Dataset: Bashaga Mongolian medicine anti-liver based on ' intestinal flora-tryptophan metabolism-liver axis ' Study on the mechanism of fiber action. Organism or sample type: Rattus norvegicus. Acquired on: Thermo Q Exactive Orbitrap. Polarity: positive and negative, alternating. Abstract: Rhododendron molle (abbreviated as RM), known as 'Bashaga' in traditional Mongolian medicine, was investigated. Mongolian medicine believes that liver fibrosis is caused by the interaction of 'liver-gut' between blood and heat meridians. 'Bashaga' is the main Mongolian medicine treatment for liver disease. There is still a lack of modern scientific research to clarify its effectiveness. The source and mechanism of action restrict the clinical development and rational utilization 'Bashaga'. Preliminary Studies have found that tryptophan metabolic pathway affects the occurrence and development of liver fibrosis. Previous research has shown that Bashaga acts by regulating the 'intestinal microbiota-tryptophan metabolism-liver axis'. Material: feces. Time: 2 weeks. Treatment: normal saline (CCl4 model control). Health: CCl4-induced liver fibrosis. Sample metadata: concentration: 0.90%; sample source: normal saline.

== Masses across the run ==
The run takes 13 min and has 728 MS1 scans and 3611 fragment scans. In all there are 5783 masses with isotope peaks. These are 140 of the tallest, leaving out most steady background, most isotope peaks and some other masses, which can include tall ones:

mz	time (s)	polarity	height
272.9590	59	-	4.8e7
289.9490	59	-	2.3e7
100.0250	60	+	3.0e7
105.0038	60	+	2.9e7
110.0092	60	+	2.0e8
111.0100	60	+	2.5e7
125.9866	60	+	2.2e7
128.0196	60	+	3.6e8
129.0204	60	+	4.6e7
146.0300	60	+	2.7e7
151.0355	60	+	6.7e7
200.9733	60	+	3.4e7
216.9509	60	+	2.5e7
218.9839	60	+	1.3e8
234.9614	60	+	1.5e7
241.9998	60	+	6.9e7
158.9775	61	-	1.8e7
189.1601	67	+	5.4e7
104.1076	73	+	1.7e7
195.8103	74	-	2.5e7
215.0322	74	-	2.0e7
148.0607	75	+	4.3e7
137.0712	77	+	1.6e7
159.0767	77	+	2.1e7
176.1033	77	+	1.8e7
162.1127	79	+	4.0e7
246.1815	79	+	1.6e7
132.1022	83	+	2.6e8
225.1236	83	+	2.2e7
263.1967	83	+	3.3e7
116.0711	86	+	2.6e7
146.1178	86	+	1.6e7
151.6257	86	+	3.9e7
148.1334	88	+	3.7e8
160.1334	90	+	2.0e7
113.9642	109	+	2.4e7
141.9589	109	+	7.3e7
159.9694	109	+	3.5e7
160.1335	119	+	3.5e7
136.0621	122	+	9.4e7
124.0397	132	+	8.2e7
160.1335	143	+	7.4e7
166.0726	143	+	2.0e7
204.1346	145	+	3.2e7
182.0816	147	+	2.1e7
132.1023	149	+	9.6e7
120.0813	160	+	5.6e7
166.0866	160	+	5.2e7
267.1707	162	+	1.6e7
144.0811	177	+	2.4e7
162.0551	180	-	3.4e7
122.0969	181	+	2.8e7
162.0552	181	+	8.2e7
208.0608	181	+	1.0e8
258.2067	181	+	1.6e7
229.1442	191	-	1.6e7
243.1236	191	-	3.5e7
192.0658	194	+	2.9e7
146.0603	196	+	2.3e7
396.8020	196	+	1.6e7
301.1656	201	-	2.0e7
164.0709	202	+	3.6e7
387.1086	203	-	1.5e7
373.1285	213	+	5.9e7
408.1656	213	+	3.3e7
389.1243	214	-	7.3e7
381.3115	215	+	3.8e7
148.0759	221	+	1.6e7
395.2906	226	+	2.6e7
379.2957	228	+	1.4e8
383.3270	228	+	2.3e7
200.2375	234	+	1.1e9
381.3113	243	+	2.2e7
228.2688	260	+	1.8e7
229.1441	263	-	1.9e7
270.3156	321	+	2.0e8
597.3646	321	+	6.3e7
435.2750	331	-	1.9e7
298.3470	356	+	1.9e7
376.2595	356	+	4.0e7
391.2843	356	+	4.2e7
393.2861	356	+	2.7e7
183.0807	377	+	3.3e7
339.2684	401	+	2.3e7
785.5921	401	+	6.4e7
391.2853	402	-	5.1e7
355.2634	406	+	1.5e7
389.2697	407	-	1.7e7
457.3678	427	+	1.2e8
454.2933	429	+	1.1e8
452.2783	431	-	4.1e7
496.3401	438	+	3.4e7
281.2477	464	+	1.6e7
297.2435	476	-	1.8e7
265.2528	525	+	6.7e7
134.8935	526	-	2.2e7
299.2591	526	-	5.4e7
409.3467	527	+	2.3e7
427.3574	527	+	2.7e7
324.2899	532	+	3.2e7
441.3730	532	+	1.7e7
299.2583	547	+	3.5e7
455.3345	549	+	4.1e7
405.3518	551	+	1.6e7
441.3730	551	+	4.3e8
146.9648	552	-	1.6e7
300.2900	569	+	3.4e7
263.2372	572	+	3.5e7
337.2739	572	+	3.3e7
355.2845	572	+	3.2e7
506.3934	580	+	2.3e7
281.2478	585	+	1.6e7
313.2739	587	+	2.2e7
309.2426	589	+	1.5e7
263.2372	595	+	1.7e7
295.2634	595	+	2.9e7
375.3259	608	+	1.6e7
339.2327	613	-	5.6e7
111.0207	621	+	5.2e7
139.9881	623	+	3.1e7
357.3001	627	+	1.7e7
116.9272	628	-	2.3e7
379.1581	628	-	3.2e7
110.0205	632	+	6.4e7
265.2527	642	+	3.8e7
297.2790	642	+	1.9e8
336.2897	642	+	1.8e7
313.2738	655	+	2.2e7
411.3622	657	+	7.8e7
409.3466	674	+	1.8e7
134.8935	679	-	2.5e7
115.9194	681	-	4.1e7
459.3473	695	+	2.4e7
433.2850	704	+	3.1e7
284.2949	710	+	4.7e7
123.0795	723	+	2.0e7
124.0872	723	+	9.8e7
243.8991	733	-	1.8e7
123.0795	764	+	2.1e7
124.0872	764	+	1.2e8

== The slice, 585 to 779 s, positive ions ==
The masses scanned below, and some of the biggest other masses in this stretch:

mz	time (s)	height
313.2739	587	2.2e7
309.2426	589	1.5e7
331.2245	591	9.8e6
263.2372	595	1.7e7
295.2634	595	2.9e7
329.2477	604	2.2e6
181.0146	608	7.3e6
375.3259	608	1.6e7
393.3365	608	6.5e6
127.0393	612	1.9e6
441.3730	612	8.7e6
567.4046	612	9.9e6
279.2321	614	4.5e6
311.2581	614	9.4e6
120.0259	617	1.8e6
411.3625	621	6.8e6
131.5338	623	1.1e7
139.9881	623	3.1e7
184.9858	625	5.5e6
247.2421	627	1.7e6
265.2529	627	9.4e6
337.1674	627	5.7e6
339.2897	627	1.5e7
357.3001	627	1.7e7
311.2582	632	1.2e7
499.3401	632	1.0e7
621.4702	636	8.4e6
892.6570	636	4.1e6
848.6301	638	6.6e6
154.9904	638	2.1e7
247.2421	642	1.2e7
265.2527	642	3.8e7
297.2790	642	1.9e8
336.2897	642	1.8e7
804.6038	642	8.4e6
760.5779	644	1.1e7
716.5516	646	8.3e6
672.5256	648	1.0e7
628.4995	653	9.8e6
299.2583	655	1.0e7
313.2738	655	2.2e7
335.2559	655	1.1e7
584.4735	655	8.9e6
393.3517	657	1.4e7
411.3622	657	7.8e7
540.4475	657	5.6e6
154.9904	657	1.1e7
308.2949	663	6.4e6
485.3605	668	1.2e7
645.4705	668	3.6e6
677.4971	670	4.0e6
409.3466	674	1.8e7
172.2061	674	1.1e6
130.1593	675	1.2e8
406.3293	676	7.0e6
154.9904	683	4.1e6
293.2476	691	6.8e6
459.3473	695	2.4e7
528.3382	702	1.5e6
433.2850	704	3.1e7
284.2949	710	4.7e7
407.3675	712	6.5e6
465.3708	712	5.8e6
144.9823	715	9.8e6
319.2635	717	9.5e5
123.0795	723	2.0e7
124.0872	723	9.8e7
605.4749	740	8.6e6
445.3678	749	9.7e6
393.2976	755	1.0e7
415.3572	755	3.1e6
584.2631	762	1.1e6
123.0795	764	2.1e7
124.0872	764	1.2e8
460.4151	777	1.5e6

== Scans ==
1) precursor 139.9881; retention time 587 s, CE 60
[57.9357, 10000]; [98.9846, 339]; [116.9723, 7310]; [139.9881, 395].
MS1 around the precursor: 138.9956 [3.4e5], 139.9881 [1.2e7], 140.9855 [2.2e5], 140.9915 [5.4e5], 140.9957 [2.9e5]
Reads as inorganic or metal-containing ion.

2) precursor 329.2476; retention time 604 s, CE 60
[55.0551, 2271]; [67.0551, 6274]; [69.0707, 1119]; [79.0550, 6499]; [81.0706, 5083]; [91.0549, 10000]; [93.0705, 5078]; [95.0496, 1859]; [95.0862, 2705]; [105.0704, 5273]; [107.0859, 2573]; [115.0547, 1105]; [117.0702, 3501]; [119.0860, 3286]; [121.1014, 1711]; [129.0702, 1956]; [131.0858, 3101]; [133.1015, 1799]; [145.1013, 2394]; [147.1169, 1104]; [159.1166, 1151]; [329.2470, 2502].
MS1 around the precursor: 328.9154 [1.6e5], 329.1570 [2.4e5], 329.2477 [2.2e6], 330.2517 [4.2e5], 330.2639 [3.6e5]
Level 3: C22H32O2 | [M+H]+ | FA 22:6 or isomer. The chain is known only by its carbons and double bonds. (fatty acid).
Annotated peaks:
  55.0551 C4H7+
  67.0551 C5H7+
  69.0707 C5H9+
  79.0550 C6H7+
  81.0706 C6H9+
  91.0549 C7H7+
  93.0705 C7H9+
  95.0496 C6H7O+
  95.0862 C7H11+
  105.0704 C8H9+
  107.0859 C8H11+
  117.0702 C9H9+
  119.0860 C9H11+
  121.1014 C9H13+
  129.0702 C10H9+
  131.0858 C10H11+ (loss of C12H22O2)
  133.1015 C10H13+ (loss of C12H20O2)
  145.1013 C11H13+ (loss of C11H20O2)
  147.1169 C11H15+ (loss of C11H18O2)
  329.2470 C22H33O2+ precursor

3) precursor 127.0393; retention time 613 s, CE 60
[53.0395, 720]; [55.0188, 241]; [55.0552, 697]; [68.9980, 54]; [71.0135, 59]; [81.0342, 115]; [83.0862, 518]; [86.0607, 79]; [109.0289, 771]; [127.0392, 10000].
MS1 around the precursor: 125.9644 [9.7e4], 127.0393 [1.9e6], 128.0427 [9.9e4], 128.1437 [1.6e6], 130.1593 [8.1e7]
Ion formula C6H7O3+; adduct and structure open. Class: Pyrans.
Annotated peaks:
  53.0395 C4H5+ (loss of C2H2O3)
  55.0188 C3H3O+ (loss of C3H4O2)
  55.0552 C4H7+ (loss of C2O3)
  68.9980 C3HO2+ (loss of C3H6O)
  71.0135 C3H3O2+ (loss of C3H4O)
  81.0342 C5H5O+ (loss of CH2O2)
  109.0289 C6H5O2+ (loss of H2O)
  127.0392 C6H7O3+ precursor

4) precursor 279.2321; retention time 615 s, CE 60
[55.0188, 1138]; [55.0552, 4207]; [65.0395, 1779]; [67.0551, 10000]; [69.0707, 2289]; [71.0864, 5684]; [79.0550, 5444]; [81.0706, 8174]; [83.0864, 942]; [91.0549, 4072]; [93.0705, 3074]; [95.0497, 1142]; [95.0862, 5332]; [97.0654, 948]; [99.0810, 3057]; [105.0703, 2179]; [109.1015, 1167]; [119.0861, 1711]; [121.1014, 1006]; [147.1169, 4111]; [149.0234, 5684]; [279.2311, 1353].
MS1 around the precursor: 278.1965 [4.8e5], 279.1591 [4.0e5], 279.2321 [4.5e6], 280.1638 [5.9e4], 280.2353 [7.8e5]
A weak lead: FA 18:2;O, C18H32O3, [M+H-H2O]+.
Annotated peaks:
  55.0188 C3H3O+
  55.0552 C4H7+
  65.0395 C5H5+
  67.0551 C5H7+
  69.0707 C5H9+
  71.0864 C5H11+
  79.0550 C6H7+
  81.0706 C6H9+ (loss of C12H22O2)
  83.0864 C6H11+ (loss of C12H20O2)
  91.0549 C7H7+ (loss of C11H24O2)
  93.0705 C7H9+ (loss of C11H22O2)
  95.0497 C6H7O+ (loss of C12H24O)
  95.0862 C7H11+ (loss of C11H20O2)
  97.0654 C6H9O+ (loss of C12H22O)
  99.0810 C6H11O+ (loss of C12H20O)
  105.0703 C8H9+ (loss of C10H22O2)
  109.1015 C8H13+ (loss of C10H18O2)
  119.0861 C9H11+ (loss of C9H20O2)
  121.1014 C9H13+ (loss of C9H18O2)
  147.1169 C11H15+ (loss of C7H16O2)
  279.2311 C18H31O2+ precursor

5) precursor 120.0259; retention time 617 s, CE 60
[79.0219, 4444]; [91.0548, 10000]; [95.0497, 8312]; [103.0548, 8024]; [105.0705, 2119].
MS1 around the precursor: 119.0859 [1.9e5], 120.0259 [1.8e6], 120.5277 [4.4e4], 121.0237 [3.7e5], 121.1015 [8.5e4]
Not annotated.

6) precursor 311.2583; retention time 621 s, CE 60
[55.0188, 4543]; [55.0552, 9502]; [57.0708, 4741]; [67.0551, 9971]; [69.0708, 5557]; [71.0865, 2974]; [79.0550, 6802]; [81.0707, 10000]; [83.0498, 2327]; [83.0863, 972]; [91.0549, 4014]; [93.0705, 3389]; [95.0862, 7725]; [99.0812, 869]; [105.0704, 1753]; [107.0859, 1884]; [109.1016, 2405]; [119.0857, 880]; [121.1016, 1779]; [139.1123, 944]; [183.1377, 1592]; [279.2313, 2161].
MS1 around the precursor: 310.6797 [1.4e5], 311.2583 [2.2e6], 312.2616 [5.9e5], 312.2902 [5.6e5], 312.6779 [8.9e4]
A weak lead: FA 18:2;O methyl ester, C19H34O3, [M+H]+.
Annotated peaks:
  55.0188 C3H3O+
  55.0552 C4H7+
  57.0708 C4H9+
  67.0551 C5H7+
  69.0708 C5H9+
  71.0865 C5H11+
  79.0550 C6H7+
  81.0707 C6H9+
  83.0498 C5H7O+
  83.0863 C6H11+
  91.0549 C7H7+
  93.0705 C7H9+
  95.0862 C7H11+
  99.0812 C6H11O+
  105.0704 C8H9+
  107.0859 C8H11+
  109.1016 C8H13+
  119.0857 C9H11+
  121.1016 C9H13+ (loss of C10H22O3)
  139.1123 C9H15O+ (loss of C10H20O2)

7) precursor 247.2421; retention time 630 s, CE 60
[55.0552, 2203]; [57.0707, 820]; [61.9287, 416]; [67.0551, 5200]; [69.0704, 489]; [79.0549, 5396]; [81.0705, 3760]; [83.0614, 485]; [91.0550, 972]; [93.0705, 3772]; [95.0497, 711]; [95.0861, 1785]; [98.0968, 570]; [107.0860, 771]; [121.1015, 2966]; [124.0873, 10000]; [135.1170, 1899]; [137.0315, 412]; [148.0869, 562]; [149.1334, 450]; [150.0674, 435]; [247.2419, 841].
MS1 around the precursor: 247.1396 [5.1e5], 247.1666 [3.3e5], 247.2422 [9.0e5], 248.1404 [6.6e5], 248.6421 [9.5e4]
Ion formula C18H31+; adduct and structure open. This scan alone may not settle the call. The spectrum may be mixed.
Annotated peaks:
  55.0552 C4H7+ (loss of C14H24)
  57.0707 C4H9+ (loss of C14H22)
  67.0551 C5H7+ (loss of C13H24)
  69.0704 C5H9+ (loss of C13H22)
  79.0549 C6H7+ (loss of C12H24)
  81.0705 C6H9+ (loss of C12H22)
  91.0550 C7H7+ (loss of C11H24)
  93.0705 C7H9+ (loss of C11H22)
  95.0861 C7H11+ (loss of C11H20)
  107.0860 C8H11+ (loss of C10H20)
  121.1015 C9H13+ (loss of C9H18)
  135.1170 C10H15+ (loss of C8H16)
  149.1334 C11H17+ (loss of C7H14)
  247.2419 C18H31+ precursor
Possible structures (probability):
  octadeca-3,6,9,12-tetraene, CCC=CCC=CCC=CCC=CCCCCC as [M+H]+ (0.17)
  octadeca-7,9,12-trien-6-ol, CCCCCC=CCC=CC=CC(O)CCCCC as [M+H-H2O]+ (0.06)
  none of these (0.77)

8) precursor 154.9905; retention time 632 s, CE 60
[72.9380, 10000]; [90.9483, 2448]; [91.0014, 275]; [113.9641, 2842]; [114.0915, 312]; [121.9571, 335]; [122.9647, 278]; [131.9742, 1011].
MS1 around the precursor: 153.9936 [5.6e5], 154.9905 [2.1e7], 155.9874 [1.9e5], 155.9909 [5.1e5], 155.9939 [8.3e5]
Reads as inorganic or metal-containing ion.

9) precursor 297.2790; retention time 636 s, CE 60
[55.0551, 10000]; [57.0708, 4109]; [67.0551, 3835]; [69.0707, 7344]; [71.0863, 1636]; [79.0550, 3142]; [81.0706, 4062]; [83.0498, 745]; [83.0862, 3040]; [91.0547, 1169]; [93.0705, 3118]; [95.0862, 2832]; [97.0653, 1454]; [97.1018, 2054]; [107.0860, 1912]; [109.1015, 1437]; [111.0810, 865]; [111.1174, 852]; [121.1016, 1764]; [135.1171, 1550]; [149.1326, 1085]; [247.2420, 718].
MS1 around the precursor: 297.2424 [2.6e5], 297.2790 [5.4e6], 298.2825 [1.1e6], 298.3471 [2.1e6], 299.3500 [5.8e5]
A weak lead: FA 18:1 methyl ester, C19H36O2, [M+H]+.
Annotated peaks:
  55.0551 C4H7+
  57.0708 C4H9+
  67.0551 C5H7+
  69.0707 C5H9+
  71.0863 C5H11+
  79.0550 C6H7+
  81.0706 C6H9+
  83.0498 C5H7O+
  83.0862 C6H11+
  91.0547 C7H7+
  93.0705 C7H9+
  95.0862 C7H11+
  97.0653 C6H9O+
  97.1018 C7H13+
  107.0860 C8H11+
  109.1015 C8H13+ (loss of C11H24O2)
  111.0810 C7H11O+ (loss of C12H26O)
  111.1174 C8H15+ (loss of C11H22O2)
  121.1016 C9H13+
  135.1171 C10H15+
  149.1326 C11H17+

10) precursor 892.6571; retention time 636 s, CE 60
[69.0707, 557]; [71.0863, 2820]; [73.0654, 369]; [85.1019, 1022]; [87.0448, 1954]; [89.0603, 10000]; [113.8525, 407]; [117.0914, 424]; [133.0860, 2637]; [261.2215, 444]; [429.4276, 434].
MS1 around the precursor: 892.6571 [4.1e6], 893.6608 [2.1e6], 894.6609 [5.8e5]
Ion C44H94NO16+, likely [M+NH4]+ of C44H90O16; structure open. Class: Organooxygen compounds.
Annotated peaks:
  69.0707 C5H9+
  71.0863 C5H11+
  85.1019 C6H13+
  87.0448 C4H7O2+
  89.0603 C4H9O2+
  117.0914 C6H13O2+
  133.0860 C6H13O3+
Possible structures for C44H90O16 [M+NH4]+ (probability):
  CCCCCCCCCCCCCCOCCOCCOCCOCCOCCOCCOCCOCCOCCOCCOCCOCCOCCOCCOCCO (0.48)
  none of these (0.52)

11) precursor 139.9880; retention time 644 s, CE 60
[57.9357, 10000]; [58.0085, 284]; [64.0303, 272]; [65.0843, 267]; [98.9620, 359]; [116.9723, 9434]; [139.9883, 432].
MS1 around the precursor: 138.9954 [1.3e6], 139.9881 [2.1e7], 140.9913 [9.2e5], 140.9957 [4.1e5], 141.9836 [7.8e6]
Reads as inorganic or metal-containing ion.

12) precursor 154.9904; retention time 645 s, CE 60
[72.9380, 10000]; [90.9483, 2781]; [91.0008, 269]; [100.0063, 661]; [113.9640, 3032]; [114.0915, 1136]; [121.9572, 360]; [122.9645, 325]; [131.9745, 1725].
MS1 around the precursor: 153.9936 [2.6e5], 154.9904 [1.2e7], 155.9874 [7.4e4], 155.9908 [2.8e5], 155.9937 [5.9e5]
Reads as inorganic or metal-containing ion.

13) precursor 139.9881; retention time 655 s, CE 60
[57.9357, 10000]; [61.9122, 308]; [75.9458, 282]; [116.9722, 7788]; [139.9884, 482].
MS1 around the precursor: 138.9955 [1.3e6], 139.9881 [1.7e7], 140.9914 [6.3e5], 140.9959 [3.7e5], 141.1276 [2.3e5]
Reads as inorganic or metal-containing ion.

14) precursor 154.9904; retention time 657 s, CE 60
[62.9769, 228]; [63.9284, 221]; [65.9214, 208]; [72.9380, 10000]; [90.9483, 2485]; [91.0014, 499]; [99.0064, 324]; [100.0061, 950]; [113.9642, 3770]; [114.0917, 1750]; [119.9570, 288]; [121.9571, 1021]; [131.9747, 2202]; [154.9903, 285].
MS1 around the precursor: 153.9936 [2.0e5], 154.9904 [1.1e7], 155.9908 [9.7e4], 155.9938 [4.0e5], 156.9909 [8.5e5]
Reads as inorganic or metal-containing ion.

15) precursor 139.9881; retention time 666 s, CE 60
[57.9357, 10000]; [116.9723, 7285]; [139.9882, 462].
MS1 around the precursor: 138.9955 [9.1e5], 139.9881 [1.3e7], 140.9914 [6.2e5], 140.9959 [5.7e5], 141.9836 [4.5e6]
Reads as inorganic or metal-containing ion.

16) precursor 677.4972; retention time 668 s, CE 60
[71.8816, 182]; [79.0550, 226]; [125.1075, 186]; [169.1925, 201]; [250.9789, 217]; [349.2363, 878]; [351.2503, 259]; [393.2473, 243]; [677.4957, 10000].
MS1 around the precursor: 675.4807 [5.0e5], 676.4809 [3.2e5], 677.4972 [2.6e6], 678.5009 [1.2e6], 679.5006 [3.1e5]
Fragments with one fitting formula: 125.1075 C7H13N2+, 79.0550 C6H7+.

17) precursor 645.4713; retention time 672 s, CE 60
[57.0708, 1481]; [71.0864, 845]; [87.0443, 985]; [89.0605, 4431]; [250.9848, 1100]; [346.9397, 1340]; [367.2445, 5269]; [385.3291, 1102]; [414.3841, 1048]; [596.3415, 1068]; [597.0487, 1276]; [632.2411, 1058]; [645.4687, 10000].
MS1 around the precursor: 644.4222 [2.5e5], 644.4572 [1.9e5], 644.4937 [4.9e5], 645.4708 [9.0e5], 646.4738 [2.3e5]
Fragments with one fitting formula: 89.0605 C4H9O2+, 87.0443 C4H7O2+. Often a marker: 89.0605 (polyethylene glycol unit); isomers are possible.

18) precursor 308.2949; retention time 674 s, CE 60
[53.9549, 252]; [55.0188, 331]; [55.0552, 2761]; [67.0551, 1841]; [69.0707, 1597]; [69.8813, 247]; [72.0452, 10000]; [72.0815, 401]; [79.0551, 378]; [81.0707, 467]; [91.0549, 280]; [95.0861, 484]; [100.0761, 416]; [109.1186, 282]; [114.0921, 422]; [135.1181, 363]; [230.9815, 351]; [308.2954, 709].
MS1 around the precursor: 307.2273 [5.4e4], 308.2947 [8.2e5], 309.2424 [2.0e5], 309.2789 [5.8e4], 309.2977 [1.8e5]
A weak lead: FA 18:2 amide of dimethylamine, C20H37NO, [M+H]+.
Annotated peaks:
  55.0552 C4H7+
  67.0551 C5H7+
  69.0707 C5H9+
  72.0452 C3H6NO+
  72.0815 C4H10N+
  81.0707 C6H9+
  95.0861 C7H11+
  100.0761 C5H10NO+
  114.0921 C6H12NO+ (loss of C14H26)
  308.2954 C20H38NO+ precursor

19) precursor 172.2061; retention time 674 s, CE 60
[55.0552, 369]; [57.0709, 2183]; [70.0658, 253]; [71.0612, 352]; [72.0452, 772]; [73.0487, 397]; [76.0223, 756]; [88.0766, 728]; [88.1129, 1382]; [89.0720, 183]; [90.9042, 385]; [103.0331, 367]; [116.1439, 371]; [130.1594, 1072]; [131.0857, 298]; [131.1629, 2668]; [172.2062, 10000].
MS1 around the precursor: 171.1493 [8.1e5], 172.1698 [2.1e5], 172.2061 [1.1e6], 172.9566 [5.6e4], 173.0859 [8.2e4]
Ion C11H26N+, likely [M+H]+ of C11H25N; structure open.

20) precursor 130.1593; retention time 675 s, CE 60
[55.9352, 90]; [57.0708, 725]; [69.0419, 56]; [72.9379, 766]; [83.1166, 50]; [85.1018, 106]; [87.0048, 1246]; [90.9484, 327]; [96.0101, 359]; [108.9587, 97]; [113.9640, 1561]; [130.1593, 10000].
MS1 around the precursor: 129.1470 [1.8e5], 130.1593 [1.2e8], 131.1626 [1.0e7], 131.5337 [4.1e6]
Ion formula C8H20N+; adduct and structure open. This scan alone may not settle the call.

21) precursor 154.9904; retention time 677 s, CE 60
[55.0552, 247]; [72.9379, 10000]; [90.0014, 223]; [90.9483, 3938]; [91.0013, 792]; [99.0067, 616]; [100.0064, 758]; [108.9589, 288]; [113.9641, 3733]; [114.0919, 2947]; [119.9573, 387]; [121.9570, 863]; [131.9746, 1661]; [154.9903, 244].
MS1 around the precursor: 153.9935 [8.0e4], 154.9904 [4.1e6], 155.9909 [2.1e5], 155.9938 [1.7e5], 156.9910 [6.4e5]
Reads as inorganic or metal-containing ion.

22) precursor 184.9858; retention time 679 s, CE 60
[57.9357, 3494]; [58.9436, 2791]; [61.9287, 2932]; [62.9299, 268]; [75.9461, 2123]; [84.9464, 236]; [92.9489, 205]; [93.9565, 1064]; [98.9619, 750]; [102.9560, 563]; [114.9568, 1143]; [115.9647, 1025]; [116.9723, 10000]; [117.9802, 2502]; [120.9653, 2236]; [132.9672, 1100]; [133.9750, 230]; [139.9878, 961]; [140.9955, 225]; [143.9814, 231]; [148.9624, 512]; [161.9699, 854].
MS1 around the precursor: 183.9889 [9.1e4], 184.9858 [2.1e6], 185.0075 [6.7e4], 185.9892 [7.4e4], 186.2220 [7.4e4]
Reads as inorganic or metal-containing ion.

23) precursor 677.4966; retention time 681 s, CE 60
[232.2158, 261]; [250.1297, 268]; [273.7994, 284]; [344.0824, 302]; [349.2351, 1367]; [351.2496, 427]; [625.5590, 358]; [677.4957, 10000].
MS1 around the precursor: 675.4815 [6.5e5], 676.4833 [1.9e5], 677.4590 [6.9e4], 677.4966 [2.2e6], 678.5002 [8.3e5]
No confident match or formula.

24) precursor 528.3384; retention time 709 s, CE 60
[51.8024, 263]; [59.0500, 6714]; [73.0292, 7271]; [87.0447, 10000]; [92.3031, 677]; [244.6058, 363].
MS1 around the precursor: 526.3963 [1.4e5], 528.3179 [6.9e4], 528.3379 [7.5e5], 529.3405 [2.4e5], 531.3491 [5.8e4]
Ion C24H50NO11+, likely [M+NH4]+ of C24H46O11; structure open.
Annotated peaks:
  59.0500 C3H7O+
  73.0292 C3H5O2+
  87.0447 C4H7O2+

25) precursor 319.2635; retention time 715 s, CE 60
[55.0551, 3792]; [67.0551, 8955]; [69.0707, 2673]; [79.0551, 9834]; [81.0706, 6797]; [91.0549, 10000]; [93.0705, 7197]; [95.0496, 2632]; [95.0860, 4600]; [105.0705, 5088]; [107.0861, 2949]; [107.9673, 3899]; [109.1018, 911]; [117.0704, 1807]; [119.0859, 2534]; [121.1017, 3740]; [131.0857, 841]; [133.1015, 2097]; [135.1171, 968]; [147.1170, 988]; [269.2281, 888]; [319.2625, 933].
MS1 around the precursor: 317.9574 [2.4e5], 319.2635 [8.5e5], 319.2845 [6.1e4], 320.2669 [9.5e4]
Ion formula C21H35O2+; adduct and structure open.
Annotated peaks:
  55.0551 C4H7+
  67.0551 C5H7+
  69.0707 C5H9+
  79.0551 C6H7+
  81.0706 C6H9+
  91.0549 C7H7+
  93.0705 C7H9+
  95.0496 C6H7O+
  95.0860 C7H11+
  105.0705 C8H9+
  107.0861 C8H11+
  109.1018 C8H13+
  117.0704 C9H9+
  119.0859 C9H11+
  121.1017 C9H13+ (loss of C12H22O2)
  131.0857 C10H11+ (loss of C11H24O2)
  133.1015 C10H13+ (loss of C11H22O2)
  135.1171 C10H15+ (loss of C11H20O2)
  147.1170 C11H15+ (loss of C10H20O2)
  269.2281 C20H29+
  319.2625 C21H35O2+ precursor

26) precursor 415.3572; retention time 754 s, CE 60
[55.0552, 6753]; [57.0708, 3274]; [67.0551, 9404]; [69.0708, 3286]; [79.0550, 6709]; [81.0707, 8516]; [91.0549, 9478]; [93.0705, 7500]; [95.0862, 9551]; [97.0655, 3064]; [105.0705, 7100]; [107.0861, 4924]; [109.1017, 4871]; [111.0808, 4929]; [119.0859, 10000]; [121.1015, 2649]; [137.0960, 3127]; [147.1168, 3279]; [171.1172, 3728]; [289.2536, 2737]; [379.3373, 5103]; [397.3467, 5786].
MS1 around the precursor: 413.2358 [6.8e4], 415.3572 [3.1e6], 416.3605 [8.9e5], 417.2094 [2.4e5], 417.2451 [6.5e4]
Ion formula C28H47O2+; adduct and structure open.
Annotated peaks:
  55.0552 C4H7+
  57.0708 C4H9+
  67.0551 C5H7+
  69.0708 C5H9+
  79.0550 C6H7+
  81.0707 C6H9+
  91.0549 C7H7+
  93.0705 C7H9+
  95.0862 C7H11+
  97.0655 C6H9O+
  105.0705 C8H9+
  107.0861 C8H11+
  109.1017 C8H13+
  111.0808 C7H11O+
  119.0859 C9H11+
  121.1015 C9H13+
  137.0960 C9H13O+
  147.1168 C11H15+
  171.1172 C13H15+
  289.2536 C20H33O+ (loss of C8H14O)
  379.3373 C28H43+ (loss of 2 H2O)

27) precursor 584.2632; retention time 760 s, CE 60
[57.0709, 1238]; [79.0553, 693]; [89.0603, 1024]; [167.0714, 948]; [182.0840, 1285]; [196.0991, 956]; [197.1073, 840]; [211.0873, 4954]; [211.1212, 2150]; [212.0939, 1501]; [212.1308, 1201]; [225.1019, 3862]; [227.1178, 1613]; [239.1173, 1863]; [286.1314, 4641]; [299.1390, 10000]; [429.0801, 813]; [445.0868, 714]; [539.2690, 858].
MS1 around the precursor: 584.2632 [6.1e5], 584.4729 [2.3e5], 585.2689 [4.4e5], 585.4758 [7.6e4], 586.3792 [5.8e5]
Fragments with one fitting formula: 167.0714 C9H11O3+, 89.0603 C4H9O2+.

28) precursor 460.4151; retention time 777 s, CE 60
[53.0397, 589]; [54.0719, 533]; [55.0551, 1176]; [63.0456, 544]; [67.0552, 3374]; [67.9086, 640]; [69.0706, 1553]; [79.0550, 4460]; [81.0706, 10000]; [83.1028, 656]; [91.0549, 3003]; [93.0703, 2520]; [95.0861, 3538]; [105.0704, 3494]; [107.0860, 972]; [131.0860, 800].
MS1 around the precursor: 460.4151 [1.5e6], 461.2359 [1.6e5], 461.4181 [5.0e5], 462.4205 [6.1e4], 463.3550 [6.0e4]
Ion C30H54NO2+, likely [M+NH4]+ of C30H50O2; structure open.
Annotated peaks:
  53.0397 C4H5+
  55.0551 C4H7+
  67.0552 C5H7+
  69.0706 C5H9+
  79.0550 C6H7+
  81.0706 C6H9+
  91.0549 C7H7+
  93.0703 C7H9+
  95.0861 C7H11+
  105.0704 C8H9+
  107.0860 C8H11+
  131.0860 C10H11+

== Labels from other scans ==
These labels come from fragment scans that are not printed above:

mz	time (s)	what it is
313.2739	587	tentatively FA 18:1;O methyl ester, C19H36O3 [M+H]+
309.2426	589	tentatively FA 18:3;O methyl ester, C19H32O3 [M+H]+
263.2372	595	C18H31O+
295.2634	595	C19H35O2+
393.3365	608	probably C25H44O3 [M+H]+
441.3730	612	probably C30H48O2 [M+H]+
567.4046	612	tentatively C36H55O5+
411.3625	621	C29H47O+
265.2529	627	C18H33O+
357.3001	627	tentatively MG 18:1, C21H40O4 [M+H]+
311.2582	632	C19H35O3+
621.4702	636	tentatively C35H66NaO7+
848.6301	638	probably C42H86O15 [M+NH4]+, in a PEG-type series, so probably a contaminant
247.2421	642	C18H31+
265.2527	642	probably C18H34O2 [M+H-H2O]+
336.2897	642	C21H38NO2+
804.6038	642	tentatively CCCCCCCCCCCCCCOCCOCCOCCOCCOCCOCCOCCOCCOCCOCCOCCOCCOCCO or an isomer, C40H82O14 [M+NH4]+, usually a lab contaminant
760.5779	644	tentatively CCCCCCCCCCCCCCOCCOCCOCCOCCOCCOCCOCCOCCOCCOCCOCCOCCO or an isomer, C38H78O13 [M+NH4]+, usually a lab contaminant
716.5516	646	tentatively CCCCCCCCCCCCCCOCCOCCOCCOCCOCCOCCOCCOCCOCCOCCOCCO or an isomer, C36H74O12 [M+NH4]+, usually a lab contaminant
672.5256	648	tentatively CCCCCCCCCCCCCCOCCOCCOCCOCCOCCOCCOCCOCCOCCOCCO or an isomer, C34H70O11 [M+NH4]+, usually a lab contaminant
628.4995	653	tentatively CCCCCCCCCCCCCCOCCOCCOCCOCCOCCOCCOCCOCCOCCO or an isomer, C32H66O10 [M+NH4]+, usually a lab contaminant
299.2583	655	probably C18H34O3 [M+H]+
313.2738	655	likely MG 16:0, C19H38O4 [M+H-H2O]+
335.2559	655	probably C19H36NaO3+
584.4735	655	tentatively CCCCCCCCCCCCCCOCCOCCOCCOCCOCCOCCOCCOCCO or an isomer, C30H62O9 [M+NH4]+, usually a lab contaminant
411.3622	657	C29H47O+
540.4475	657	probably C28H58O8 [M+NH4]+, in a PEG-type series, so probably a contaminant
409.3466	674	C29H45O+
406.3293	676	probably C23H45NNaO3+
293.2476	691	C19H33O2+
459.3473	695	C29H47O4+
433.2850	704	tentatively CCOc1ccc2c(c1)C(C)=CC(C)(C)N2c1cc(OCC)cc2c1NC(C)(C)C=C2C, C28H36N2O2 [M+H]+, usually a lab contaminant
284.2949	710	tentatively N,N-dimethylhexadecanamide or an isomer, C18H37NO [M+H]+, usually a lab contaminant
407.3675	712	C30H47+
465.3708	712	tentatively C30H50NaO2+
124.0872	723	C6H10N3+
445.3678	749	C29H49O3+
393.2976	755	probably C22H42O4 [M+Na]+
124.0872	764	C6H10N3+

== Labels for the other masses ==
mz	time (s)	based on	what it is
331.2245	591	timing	probably [M+Na]+ of the molecule that gives 309.2426 (tentatively FA 18:3;O methyl ester)
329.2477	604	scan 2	tentatively FA 22:6 or an isomer, C22H32O2 [M+H]+
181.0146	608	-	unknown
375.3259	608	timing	probably [M+H-H2O]+ of the molecule that gives 393.3365 (C25H44O3)
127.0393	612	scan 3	C6H7O3+
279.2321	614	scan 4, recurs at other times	tentatively FA 18:2;O, C18H32O3 [M+H-H2O]+ (perhaps background, or a peak's tail)
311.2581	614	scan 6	tentatively FA 18:2;O methyl ester, C19H34O3 [M+H]+
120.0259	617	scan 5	unknown
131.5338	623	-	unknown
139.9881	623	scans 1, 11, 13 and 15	probably an inorganic or metal-containing ion
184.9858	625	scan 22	probably an inorganic or metal-containing ion
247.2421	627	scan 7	probably C18H31+ (the spectrum may be mixed)
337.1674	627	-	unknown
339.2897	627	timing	probably [M+H-H2O]+ of the molecule that gives 357.3001 (tentatively MG 18:1)
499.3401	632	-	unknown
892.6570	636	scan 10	probably C44H90O16 [M+NH4]+, in a PEG-type series, so probably a contaminant
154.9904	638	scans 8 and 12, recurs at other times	probably an inorganic or metal-containing ion (perhaps background, or a peak's tail)
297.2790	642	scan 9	tentatively FA 18:1 methyl ester, C19H36O2 [M+H]+
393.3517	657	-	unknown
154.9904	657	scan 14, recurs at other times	probably an inorganic or metal-containing ion (perhaps background, or a peak's tail)
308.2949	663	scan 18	tentatively FA 18:2 amide of dimethylamine, C20H37NO [M+H]+
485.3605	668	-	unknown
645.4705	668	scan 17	unknown
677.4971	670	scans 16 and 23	unknown
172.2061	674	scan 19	probably C11H25N [M+H]+
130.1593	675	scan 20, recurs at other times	probably C8H20N+ (perhaps background, or a peak's tail)
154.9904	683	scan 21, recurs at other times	probably an inorganic or metal-containing ion (perhaps background, or a peak's tail)
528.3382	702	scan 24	probably C24H46O11 [M+NH4]+
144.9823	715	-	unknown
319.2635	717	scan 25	C21H35O2+
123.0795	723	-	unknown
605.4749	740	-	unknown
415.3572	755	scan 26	C28H47O2+
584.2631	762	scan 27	unknown
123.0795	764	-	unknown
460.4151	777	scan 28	probably C30H50O2 [M+NH4]+

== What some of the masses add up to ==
- At 589 s, 2 masses probably come from one molecule, tentatively FA 18:3;O methyl ester (C19H32O3): 309.2426 [M+H]+ and 331.2245 [M+Na]+.
- At 608 s, 2 masses probably come from one molecule, C25H44O3: 393.3365 [M+H]+ and 375.3259 [M+H-H2O]+.
- At 627 s, 2 masses probably come from one molecule, tentatively MG 18:1 (C21H40O4): 357.3001 [M+H]+ and 339.2897 [M+H-H2O]+.